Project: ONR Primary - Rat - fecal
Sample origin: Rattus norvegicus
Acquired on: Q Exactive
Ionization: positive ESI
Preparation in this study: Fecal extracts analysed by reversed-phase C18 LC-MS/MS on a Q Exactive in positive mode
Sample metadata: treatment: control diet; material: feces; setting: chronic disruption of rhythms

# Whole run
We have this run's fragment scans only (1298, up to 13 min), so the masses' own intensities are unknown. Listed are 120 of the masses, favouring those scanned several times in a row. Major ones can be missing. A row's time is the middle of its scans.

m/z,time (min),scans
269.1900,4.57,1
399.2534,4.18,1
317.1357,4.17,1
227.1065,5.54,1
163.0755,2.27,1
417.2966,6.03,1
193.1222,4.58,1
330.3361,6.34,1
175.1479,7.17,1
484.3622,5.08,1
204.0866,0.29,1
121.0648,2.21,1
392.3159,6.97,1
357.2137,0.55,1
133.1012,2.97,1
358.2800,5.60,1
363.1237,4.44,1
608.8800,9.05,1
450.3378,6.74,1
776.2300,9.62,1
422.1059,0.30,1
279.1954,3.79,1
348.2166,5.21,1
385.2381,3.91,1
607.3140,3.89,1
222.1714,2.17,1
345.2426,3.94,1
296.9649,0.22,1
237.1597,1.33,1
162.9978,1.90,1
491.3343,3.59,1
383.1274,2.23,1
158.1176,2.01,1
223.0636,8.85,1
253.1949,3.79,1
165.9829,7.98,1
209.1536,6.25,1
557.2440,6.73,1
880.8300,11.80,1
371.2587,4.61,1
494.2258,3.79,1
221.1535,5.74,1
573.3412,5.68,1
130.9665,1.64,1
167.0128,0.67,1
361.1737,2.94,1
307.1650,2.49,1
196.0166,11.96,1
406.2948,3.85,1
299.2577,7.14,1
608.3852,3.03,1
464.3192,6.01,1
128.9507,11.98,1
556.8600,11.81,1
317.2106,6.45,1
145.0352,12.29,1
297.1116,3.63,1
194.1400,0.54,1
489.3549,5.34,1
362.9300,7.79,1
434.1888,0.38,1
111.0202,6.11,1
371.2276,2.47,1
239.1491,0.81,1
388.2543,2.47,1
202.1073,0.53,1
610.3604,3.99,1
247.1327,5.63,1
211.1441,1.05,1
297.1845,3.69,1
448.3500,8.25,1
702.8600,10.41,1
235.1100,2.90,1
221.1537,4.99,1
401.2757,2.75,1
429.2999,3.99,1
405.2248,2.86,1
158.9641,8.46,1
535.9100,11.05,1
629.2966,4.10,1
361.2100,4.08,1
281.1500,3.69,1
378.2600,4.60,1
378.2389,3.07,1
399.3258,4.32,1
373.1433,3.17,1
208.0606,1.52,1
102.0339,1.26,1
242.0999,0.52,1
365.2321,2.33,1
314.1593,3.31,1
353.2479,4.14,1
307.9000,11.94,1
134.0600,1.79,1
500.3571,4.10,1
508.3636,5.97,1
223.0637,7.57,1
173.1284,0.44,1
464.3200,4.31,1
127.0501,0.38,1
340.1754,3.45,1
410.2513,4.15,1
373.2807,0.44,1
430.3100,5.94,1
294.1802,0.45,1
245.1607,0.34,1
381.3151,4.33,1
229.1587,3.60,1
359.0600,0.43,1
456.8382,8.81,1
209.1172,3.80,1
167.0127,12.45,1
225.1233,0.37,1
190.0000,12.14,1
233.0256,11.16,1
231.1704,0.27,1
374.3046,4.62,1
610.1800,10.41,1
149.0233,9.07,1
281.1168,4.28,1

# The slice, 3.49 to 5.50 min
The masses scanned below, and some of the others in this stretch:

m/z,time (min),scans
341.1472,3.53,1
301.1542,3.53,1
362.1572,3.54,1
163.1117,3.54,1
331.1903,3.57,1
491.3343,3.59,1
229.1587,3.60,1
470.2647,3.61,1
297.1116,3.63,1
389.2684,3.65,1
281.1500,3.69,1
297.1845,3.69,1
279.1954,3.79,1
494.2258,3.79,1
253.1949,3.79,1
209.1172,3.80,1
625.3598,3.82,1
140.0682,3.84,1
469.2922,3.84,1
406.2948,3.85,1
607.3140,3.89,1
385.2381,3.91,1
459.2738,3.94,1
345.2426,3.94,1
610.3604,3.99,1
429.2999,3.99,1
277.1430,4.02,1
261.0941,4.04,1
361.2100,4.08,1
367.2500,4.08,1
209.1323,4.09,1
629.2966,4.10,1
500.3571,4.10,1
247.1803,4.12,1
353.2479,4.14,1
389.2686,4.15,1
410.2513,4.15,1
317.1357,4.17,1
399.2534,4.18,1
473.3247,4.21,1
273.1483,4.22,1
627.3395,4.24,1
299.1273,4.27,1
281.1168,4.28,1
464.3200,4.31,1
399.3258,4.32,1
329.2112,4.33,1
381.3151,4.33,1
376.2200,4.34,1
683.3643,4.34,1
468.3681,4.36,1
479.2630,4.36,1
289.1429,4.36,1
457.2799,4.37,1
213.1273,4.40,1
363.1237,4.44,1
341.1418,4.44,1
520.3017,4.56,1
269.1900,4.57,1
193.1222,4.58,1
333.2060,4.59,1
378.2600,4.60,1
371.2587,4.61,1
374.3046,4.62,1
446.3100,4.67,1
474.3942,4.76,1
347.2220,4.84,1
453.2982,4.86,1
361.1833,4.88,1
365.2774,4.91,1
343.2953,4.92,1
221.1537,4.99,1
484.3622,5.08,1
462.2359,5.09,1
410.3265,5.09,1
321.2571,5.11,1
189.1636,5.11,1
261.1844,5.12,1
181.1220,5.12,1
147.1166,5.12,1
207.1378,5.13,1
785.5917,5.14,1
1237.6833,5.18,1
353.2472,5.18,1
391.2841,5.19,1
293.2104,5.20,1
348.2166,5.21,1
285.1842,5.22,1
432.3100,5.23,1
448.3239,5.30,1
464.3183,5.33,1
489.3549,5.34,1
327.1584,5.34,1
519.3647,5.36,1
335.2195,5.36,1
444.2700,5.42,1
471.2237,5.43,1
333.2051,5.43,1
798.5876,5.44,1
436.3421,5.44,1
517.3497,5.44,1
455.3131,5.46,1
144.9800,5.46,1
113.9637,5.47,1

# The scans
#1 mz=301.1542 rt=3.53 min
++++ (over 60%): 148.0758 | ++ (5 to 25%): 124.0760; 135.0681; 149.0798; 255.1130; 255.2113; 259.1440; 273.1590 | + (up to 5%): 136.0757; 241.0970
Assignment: Assigned product ions: 255.1130 C15H15N2O2+, 148.0758 C9H10NO+. Ion formula C17H21N2O3+; adduct and structure open.

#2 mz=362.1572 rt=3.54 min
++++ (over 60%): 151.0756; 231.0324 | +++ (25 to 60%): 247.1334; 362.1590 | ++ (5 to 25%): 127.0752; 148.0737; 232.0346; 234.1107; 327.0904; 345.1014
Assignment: Tentative composition C17H25NNaO6+. This ion alone may not settle the call.

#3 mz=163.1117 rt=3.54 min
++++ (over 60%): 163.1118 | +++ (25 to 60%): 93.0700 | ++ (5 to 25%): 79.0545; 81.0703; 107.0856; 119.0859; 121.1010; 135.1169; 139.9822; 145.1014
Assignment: Assigned product ions: 145.1014 C11H13+, 135.1169 C10H15+, 121.1010 C9H13+, 119.0859 C9H11+, 107.0856 C8H11+, 93.0700 C7H9+. Ion formula C11H15O+; adduct and structure open.

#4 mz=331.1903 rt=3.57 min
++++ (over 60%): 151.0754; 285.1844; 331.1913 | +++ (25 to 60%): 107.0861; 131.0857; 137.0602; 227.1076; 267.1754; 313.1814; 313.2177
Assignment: Peaks explained: 285.1844 C19H25O2+, 267.1754 C19H23O+, 151.0754 C9H11O2+. Ion formula C20H27O4+; adduct and structure open.

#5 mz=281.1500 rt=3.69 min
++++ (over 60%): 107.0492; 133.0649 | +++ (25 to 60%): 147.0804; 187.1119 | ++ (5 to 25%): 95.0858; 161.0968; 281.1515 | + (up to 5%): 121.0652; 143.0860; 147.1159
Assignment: By mass alone: 107.0492 C7H7O+, 95.0858 C7H11+.

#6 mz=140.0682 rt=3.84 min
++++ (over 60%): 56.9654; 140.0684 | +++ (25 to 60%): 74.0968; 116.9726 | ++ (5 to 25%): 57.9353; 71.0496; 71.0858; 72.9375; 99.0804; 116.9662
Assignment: By mass alone: 71.0858 C5H11+, 71.0496 C4H7O+.

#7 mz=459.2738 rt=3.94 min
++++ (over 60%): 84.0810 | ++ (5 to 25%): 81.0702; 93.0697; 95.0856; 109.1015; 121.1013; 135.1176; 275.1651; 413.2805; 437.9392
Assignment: By mass alone: 109.1015 C8H13+, 95.0856 C7H11+, 93.0697 C7H9+, 84.0810 C5H10N+, 81.0702 C6H9+. Commonly read as 84.0810 (lysine or pipecolate immonium), though other structures fit.

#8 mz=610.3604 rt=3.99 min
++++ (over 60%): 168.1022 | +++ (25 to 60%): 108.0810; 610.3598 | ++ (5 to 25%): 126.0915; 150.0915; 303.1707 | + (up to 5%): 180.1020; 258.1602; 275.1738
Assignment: Assigned ions: 303.1707 C17H23N2O3+, 168.1022 C9H14NO2+, 108.0810 C7H10N+. Tentative composition C33H48N5O6+. Class: Tetrapyrroles and derivatives.

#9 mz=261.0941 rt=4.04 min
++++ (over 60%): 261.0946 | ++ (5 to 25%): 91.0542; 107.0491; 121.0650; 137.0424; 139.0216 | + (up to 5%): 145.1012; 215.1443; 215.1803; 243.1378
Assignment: Fragments: 137.0424 C8H9S+, 107.0491 C7H7O+. C15H17O2S+; most likely C15H16O2S as [M+H]+. No structure assigned.

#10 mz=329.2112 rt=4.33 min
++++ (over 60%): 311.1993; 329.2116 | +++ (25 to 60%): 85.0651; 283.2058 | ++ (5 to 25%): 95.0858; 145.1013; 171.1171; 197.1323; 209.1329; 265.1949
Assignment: Losses from the precursor: CH2O2 to 283.2058, CH2O2 + H2O to 265.1949. Assigned product ions: 283.2058 C20H27O+, 85.0651 C5H9O+. Ion formula C21H29O3+; adduct and structure open.

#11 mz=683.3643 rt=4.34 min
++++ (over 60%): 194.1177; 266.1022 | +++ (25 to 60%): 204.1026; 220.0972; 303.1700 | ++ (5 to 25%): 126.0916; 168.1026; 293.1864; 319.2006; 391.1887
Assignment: By mass alone: 168.1026 C9H14NO2+, 126.0916 C7H12NO+.

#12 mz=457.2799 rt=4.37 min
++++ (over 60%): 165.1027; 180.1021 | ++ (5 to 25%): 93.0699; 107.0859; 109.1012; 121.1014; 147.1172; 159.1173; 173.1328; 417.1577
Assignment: Assigned product ions: 180.1021 C10H14NO2+, 165.1027 C9H13N2O+, 121.1014 C9H13+, 109.1012 C8H13+, 107.0859 C8H11+, 93.0699 C7H9+. Tentative composition C25H37N4O4+.

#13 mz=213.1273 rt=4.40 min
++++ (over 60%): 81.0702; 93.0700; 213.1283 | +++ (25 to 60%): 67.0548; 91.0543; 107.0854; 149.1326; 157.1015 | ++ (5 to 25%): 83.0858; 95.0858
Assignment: Fragment formulas: 93.0700 C7H9+, 81.0702 C6H9+, 67.0548 C5H7+. Ion formula C15H17O+; adduct and structure open.

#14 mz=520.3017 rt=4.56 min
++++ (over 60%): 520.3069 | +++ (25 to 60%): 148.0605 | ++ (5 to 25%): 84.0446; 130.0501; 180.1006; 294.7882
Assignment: By mass alone: 130.0501 C5H8NO3+, 84.0446 C4H6NO+. Commonly read as 84.0446 (glutamate or glutamine fragment), though other structures fit.

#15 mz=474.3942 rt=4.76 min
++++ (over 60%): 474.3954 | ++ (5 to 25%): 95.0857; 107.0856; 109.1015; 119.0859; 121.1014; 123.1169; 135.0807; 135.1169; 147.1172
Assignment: Assigned ions: 147.1172 C11H15+, 135.0807 C9H11O+, 109.1015 C8H13+, 95.0857 C7H11+. C30H52NO3+; most likely C30H48O3 as [M+NH4]+. No structure assigned.

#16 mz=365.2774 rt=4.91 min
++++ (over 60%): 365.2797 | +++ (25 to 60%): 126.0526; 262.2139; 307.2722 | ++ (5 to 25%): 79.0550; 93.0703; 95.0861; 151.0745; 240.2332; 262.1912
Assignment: Assigned ions: 307.2722 C17H36N2NaO+, 262.2139 C15H29NNaO+, 126.0526 C4H9NNaO2+. Lauramidopropyl betaine, CCCCCCCCCCCC(=O)NCCC[N+](C)(C)CC(=O)[O-] or a close isomer (C19H38N2O3, [M+Na]+).

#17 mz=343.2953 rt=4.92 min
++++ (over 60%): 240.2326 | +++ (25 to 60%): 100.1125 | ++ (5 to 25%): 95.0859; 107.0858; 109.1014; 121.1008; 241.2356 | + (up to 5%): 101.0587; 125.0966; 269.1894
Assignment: Comes out with scan 16, and the two masses fit one molecule, C19H38N2O3, as [M+Na]+ there and [M+H]+ here. The ion is then C19H39N2O3+.

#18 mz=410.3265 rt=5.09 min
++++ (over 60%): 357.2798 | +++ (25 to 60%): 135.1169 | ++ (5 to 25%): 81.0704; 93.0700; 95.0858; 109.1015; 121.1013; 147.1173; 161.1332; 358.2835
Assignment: Peaks explained: 357.2798 C24H37O2+, 135.1169 C10H15+, 121.1013 C9H13+, 81.0704 C6H9+. Likely Deoxycholic acid, CC(CCC(=O)O)C1CCC2C3CCC4CC(O)CCC4(C)C3CC(O)C12C or a close isomer (C24H40O4, [M+NH4]+).
Chance of each structure for C24H40O4 [M+NH4]+:
20% Deoxycholic acid, CC(CCC(=O)O)C1CCC2C3CCC4CC(O)CCC4(C)C3CC(O)C12C
8% Hyodeoxycholic acid, CC(CCC(=O)O)C1CCC2C3CC(O)C4CC(O)CCC4(C)C3CCC12C
8% ChenoDeoxyCholic acid, CC(CCC(=O)O)C1CCC2C3C(O)CC4CC(O)CCC4(C)C3CCC12C
4% CC(CCC(=O)O)C1CCC2C3CCC4CC(O)CCC4(C)C3C(O)CC12C
4% 11beta,12beta-Dihydroxy-5beta-cholan-24-oic Acid, CC(CCC(=O)O)C1CCC2C3CCC4CCCCC4(C)C3C(O)C(O)C12C
56% other

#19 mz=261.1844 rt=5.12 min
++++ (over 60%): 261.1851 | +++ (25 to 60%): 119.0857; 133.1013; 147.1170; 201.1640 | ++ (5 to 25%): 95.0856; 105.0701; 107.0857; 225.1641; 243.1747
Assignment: Assigned product ions: 201.1640 C15H21+, 147.1170 C11H15+, 133.1013 C10H13+, 119.0857 C9H11+, 107.0857 C8H11+, 95.0856 C7H11+. Ion formula C17H25O2+; adduct and structure open.

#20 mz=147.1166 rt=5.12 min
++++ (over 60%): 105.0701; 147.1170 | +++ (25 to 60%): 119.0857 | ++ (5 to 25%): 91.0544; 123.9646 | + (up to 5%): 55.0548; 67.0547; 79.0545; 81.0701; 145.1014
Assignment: Peaks explained: 119.0857 C9H11+, 105.0701 C8H9+, 91.0544 C7H7+, 79.0545 C6H7+. Ion formula C11H15+; adduct and structure open.

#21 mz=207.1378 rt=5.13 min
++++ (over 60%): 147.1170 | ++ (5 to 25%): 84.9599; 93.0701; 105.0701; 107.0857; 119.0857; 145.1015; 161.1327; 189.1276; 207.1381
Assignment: Assigned product ions: 189.1276 C13H17O+, 147.1170 C11H15+, 119.0857 C9H11+, 105.0701 C8H9+. Ion formula C13H19O2+; adduct and structure open.

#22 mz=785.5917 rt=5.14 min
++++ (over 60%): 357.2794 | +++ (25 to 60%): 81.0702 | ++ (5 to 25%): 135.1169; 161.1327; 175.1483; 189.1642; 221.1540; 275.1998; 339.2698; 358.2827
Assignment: Elutes with scan 18, and together they fit one molecule, C24H40O4, as [M+NH4]+ there and [2M+H]+ here. The ion is then C48H81O8+.

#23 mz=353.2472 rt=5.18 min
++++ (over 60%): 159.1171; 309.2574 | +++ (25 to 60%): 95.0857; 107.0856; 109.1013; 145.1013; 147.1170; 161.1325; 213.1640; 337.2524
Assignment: Tentative composition C24H33O2+. Possibly formed in the source.

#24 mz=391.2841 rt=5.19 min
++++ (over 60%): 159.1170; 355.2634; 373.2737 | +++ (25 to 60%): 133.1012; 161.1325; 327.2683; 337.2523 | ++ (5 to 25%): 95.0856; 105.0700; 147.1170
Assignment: Fragment formulas: 373.2737 C24H37O3+, 355.2634 C24H35O2+, 337.2523 C24H33O+, 327.2683 C23H35O+, 159.1170 C12H15+, 133.1012 C10H13+. Ion formula C24H39O4+; adduct and structure open.

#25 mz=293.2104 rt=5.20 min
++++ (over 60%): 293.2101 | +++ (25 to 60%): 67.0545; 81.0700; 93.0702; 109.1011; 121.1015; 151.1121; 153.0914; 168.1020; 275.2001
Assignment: Fragment formulas: 275.2001 C18H27O2+, 81.0700 C6H9+. Ion formula C18H29O3+; adduct and structure open. Class: Fatty Acyls.

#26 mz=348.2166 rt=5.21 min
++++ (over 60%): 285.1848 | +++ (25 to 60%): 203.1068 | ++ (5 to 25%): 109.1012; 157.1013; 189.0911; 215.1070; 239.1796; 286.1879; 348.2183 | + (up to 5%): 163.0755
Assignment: Fragments: 285.1848 C19H25O2+, 203.1068 C13H15O2+, 109.1012 C8H13+. C20H30NO4+; most likely C20H26O4 as [M+NH4]+. No structure assigned.
Chance of each structure for C20H26O4 [M+NH4]+:
36% CC(C(=O)O)c1ccc2c(c1)CCC1C(C)(C(=O)O)CCCC21C
64% other

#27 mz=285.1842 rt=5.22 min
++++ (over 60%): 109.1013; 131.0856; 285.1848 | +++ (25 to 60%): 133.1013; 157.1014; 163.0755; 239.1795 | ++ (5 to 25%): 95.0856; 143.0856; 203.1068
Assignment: Assigned ions: 133.1013 C10H13+, 131.0856 C10H11+, 109.1013 C8H13+. Ion formula C19H25O2+; adduct and structure open.

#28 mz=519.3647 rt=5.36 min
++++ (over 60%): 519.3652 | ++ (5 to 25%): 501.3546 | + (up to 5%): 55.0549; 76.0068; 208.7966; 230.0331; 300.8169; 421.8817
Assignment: Losses from the precursor: H2O to 501.3546. Tentative composition C29H52NaO6+. A better scan would help confirm this.

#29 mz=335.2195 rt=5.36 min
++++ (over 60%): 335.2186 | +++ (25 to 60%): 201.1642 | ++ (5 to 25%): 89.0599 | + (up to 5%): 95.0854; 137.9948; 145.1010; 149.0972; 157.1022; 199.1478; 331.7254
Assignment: C18H32NaO4+; most likely C18H32O4 as [M+Na]+. No structure assigned. This ion alone may not settle the call.

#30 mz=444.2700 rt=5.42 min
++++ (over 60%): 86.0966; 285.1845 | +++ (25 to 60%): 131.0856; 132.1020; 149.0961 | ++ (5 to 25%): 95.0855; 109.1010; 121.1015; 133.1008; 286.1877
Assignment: By mass alone: 149.0961 C10H13O+, 133.1008 C10H13+, 132.1020 C6H14NO2+, 131.0856 C10H11+, 86.0966 C5H12N+. Commonly read as 86.0966 (leucine or isoleucine immonium), though other structures fit. Ranked ion formulas (unconfirmed): C21H38N3O7+, score 0.46.

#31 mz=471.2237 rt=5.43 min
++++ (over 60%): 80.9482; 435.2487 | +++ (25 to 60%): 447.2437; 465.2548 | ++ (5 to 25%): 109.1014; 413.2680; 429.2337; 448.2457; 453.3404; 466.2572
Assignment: Losses from the precursor: HCl to 435.2487. By mass alone: 109.1014 C8H13+.

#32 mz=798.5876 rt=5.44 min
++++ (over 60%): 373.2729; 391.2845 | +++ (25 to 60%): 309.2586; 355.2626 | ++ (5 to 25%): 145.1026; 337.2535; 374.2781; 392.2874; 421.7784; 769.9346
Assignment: Likely 12-Ketolithocholic acid, CC(CCC(=O)O)C1CCC2C3CCC4CC(O)CCC4(C)C3CC(=O)C12C or a close isomer (C24H38O4, [2M+NH4]+). This ion alone may not settle the call.

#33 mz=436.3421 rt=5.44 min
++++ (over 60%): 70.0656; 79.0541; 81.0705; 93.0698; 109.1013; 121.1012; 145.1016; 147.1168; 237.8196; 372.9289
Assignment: Fragment formulas: 145.1016 C11H13+, 109.1013 C8H13+. Ion formula C26H46NO4+; adduct and structure open. Class: Steroids and steroid derivatives.

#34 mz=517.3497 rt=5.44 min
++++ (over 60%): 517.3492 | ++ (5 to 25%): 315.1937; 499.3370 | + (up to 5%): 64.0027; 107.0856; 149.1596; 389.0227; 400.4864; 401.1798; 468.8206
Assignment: Assigned product ions: 315.1937 C18H28NaO3+, 107.0856 C8H11+. Tentative composition C29H50NaO6+.

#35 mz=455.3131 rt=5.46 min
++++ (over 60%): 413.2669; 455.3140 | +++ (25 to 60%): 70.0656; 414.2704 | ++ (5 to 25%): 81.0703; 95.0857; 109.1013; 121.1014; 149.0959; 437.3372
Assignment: Losses from the precursor: C3H6 to 413.2669. By mass alone: 149.0959 C10H13O+, 109.1013 C8H13+, 95.0857 C7H11+, 81.0703 C6H9+, 70.0656 C4H8N+. Commonly read as 70.0656 (proline immonium), though other structures fit.

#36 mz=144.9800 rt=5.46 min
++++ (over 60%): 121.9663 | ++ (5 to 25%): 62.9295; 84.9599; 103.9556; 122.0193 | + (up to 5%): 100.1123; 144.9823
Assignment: Reads as inorganic or metal-containing ion.

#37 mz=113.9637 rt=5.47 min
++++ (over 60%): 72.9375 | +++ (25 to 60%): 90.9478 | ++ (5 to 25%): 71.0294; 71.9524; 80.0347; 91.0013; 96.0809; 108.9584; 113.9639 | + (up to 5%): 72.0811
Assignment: Probably not a sample metabolite as such: iron adduct ion, FeC2H4NO+.

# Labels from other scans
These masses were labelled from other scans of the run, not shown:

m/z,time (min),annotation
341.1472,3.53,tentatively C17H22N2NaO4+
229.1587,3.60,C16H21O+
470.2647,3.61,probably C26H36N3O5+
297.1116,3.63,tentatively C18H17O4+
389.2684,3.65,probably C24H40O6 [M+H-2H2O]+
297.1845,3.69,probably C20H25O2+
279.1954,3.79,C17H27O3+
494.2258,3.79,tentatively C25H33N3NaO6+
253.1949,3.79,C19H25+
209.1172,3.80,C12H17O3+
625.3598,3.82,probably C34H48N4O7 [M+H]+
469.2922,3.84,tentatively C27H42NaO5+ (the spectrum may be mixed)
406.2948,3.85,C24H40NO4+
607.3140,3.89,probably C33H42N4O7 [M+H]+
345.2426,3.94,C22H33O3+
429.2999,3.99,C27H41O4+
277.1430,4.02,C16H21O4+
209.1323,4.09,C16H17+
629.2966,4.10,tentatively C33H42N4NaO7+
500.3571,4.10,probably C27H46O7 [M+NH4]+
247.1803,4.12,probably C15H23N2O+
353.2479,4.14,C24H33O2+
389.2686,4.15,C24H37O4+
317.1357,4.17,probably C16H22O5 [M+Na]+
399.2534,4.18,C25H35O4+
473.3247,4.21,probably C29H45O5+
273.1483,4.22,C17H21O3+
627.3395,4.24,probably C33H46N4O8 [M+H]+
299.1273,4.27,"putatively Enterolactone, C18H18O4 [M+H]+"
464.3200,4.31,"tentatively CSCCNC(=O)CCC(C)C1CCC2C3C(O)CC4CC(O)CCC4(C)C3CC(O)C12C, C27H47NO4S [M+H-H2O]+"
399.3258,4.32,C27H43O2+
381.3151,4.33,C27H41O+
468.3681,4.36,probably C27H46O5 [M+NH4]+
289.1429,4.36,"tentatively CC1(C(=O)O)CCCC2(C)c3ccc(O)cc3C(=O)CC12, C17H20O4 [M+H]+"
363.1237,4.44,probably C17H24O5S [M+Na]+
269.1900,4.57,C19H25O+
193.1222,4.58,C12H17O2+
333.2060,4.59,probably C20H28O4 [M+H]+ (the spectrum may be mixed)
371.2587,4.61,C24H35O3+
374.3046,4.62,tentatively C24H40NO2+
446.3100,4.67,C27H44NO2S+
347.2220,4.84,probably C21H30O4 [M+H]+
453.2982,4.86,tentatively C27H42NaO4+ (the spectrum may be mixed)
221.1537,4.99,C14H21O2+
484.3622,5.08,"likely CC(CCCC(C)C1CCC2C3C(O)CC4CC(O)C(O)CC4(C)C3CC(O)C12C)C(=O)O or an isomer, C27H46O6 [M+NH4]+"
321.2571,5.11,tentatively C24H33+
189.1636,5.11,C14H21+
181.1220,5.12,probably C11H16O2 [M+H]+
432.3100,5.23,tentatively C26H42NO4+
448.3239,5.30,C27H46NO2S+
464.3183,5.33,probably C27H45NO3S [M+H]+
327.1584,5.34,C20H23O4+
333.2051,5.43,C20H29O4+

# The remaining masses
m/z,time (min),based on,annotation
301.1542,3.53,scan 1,C17H21N2O3+
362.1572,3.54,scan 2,tentatively C17H25NNaO6+
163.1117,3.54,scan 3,C11H15O+
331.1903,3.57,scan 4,C20H27O4+
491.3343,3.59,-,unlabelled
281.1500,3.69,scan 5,unlabelled
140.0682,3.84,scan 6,unlabelled
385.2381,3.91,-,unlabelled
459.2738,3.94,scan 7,unlabelled
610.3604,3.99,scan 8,tentatively C33H48N5O6+
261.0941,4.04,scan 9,probably C15H16O2S [M+H]+
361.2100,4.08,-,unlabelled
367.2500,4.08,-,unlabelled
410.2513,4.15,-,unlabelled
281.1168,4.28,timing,probably [M+H-H2O]+ of the molecule that gives 299.1273 (putatively Enterolactone)
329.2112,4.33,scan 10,C21H29O3+
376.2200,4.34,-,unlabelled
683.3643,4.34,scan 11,unlabelled
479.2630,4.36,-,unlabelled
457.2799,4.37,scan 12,tentatively C25H37N4O4+
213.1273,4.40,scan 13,C15H17O+
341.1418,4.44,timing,probably [M+H]+ of the molecule that gives 363.1237 (C17H24O5S)
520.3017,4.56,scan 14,unlabelled
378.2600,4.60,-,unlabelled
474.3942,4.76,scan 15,probably C30H48O3 [M+NH4]+
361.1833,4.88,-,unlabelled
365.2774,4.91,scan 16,"Lauramidopropyl betaine or an isomer, C19H38N2O3 [M+Na]+, usually a lab contaminant"
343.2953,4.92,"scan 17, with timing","probably [M+H]+ of the molecule that gives 365.2774 (Lauramidopropyl betaine or an isomer), usually a lab contaminant"
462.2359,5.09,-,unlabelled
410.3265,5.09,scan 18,"likely Deoxycholic acid or an isomer, C24H40O4 [M+NH4]+"
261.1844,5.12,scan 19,C17H25O2+
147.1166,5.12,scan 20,C11H15+
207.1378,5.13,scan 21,C13H19O2+
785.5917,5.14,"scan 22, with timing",probably [2M+H]+ of the molecule that gives 410.3265 (likely Deoxycholic acid or an isomer)
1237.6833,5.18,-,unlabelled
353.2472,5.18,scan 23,tentatively C24H33O2+
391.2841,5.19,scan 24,C24H39O4+
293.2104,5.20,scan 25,C18H29O3+
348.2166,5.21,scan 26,probably C20H26O4 [M+NH4]+
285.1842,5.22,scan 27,C19H25O2+
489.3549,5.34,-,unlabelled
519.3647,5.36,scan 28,tentatively C29H52NaO6+
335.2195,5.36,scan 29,probably C18H32O4 [M+Na]+
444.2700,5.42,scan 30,unlabelled
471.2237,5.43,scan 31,unlabelled
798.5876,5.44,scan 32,"likely 12-Ketolithocholic acid or an isomer, C24H38O4 [2M+NH4]+"
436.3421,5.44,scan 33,C26H46NO4+
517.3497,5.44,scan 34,tentatively C29H50NaO6+
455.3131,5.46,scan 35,unlabelled
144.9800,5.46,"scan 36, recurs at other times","probably an inorganic or metal-containing ion (perhaps background, or a peak's tail)"
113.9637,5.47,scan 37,probably an iron adduct ion

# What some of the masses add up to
- At 4.27 min, 2 masses probably come from one molecule, putatively Enterolactone (C18H18O4): 299.1273 [M+H]+ and 281.1168 [M+H-H2O]+.
- At 4.44 min, 2 masses probably come from one molecule, C17H24O5S: 363.1237 [M+Na]+ and 341.1418 [M+H]+.
- At 4.91 min, 2 masses probably come from one molecule, Lauramidopropyl betaine or an isomer (C19H38N2O3), usually a lab contaminant: 365.2774 [M+Na]+ and 343.2953 [M+H]+.
- At 5.09 min, 2 masses probably come from one molecule, likely Deoxycholic acid or an isomer (C24H40O4): 410.3265 [M+NH4]+ and 785.5917 [2M+H]+.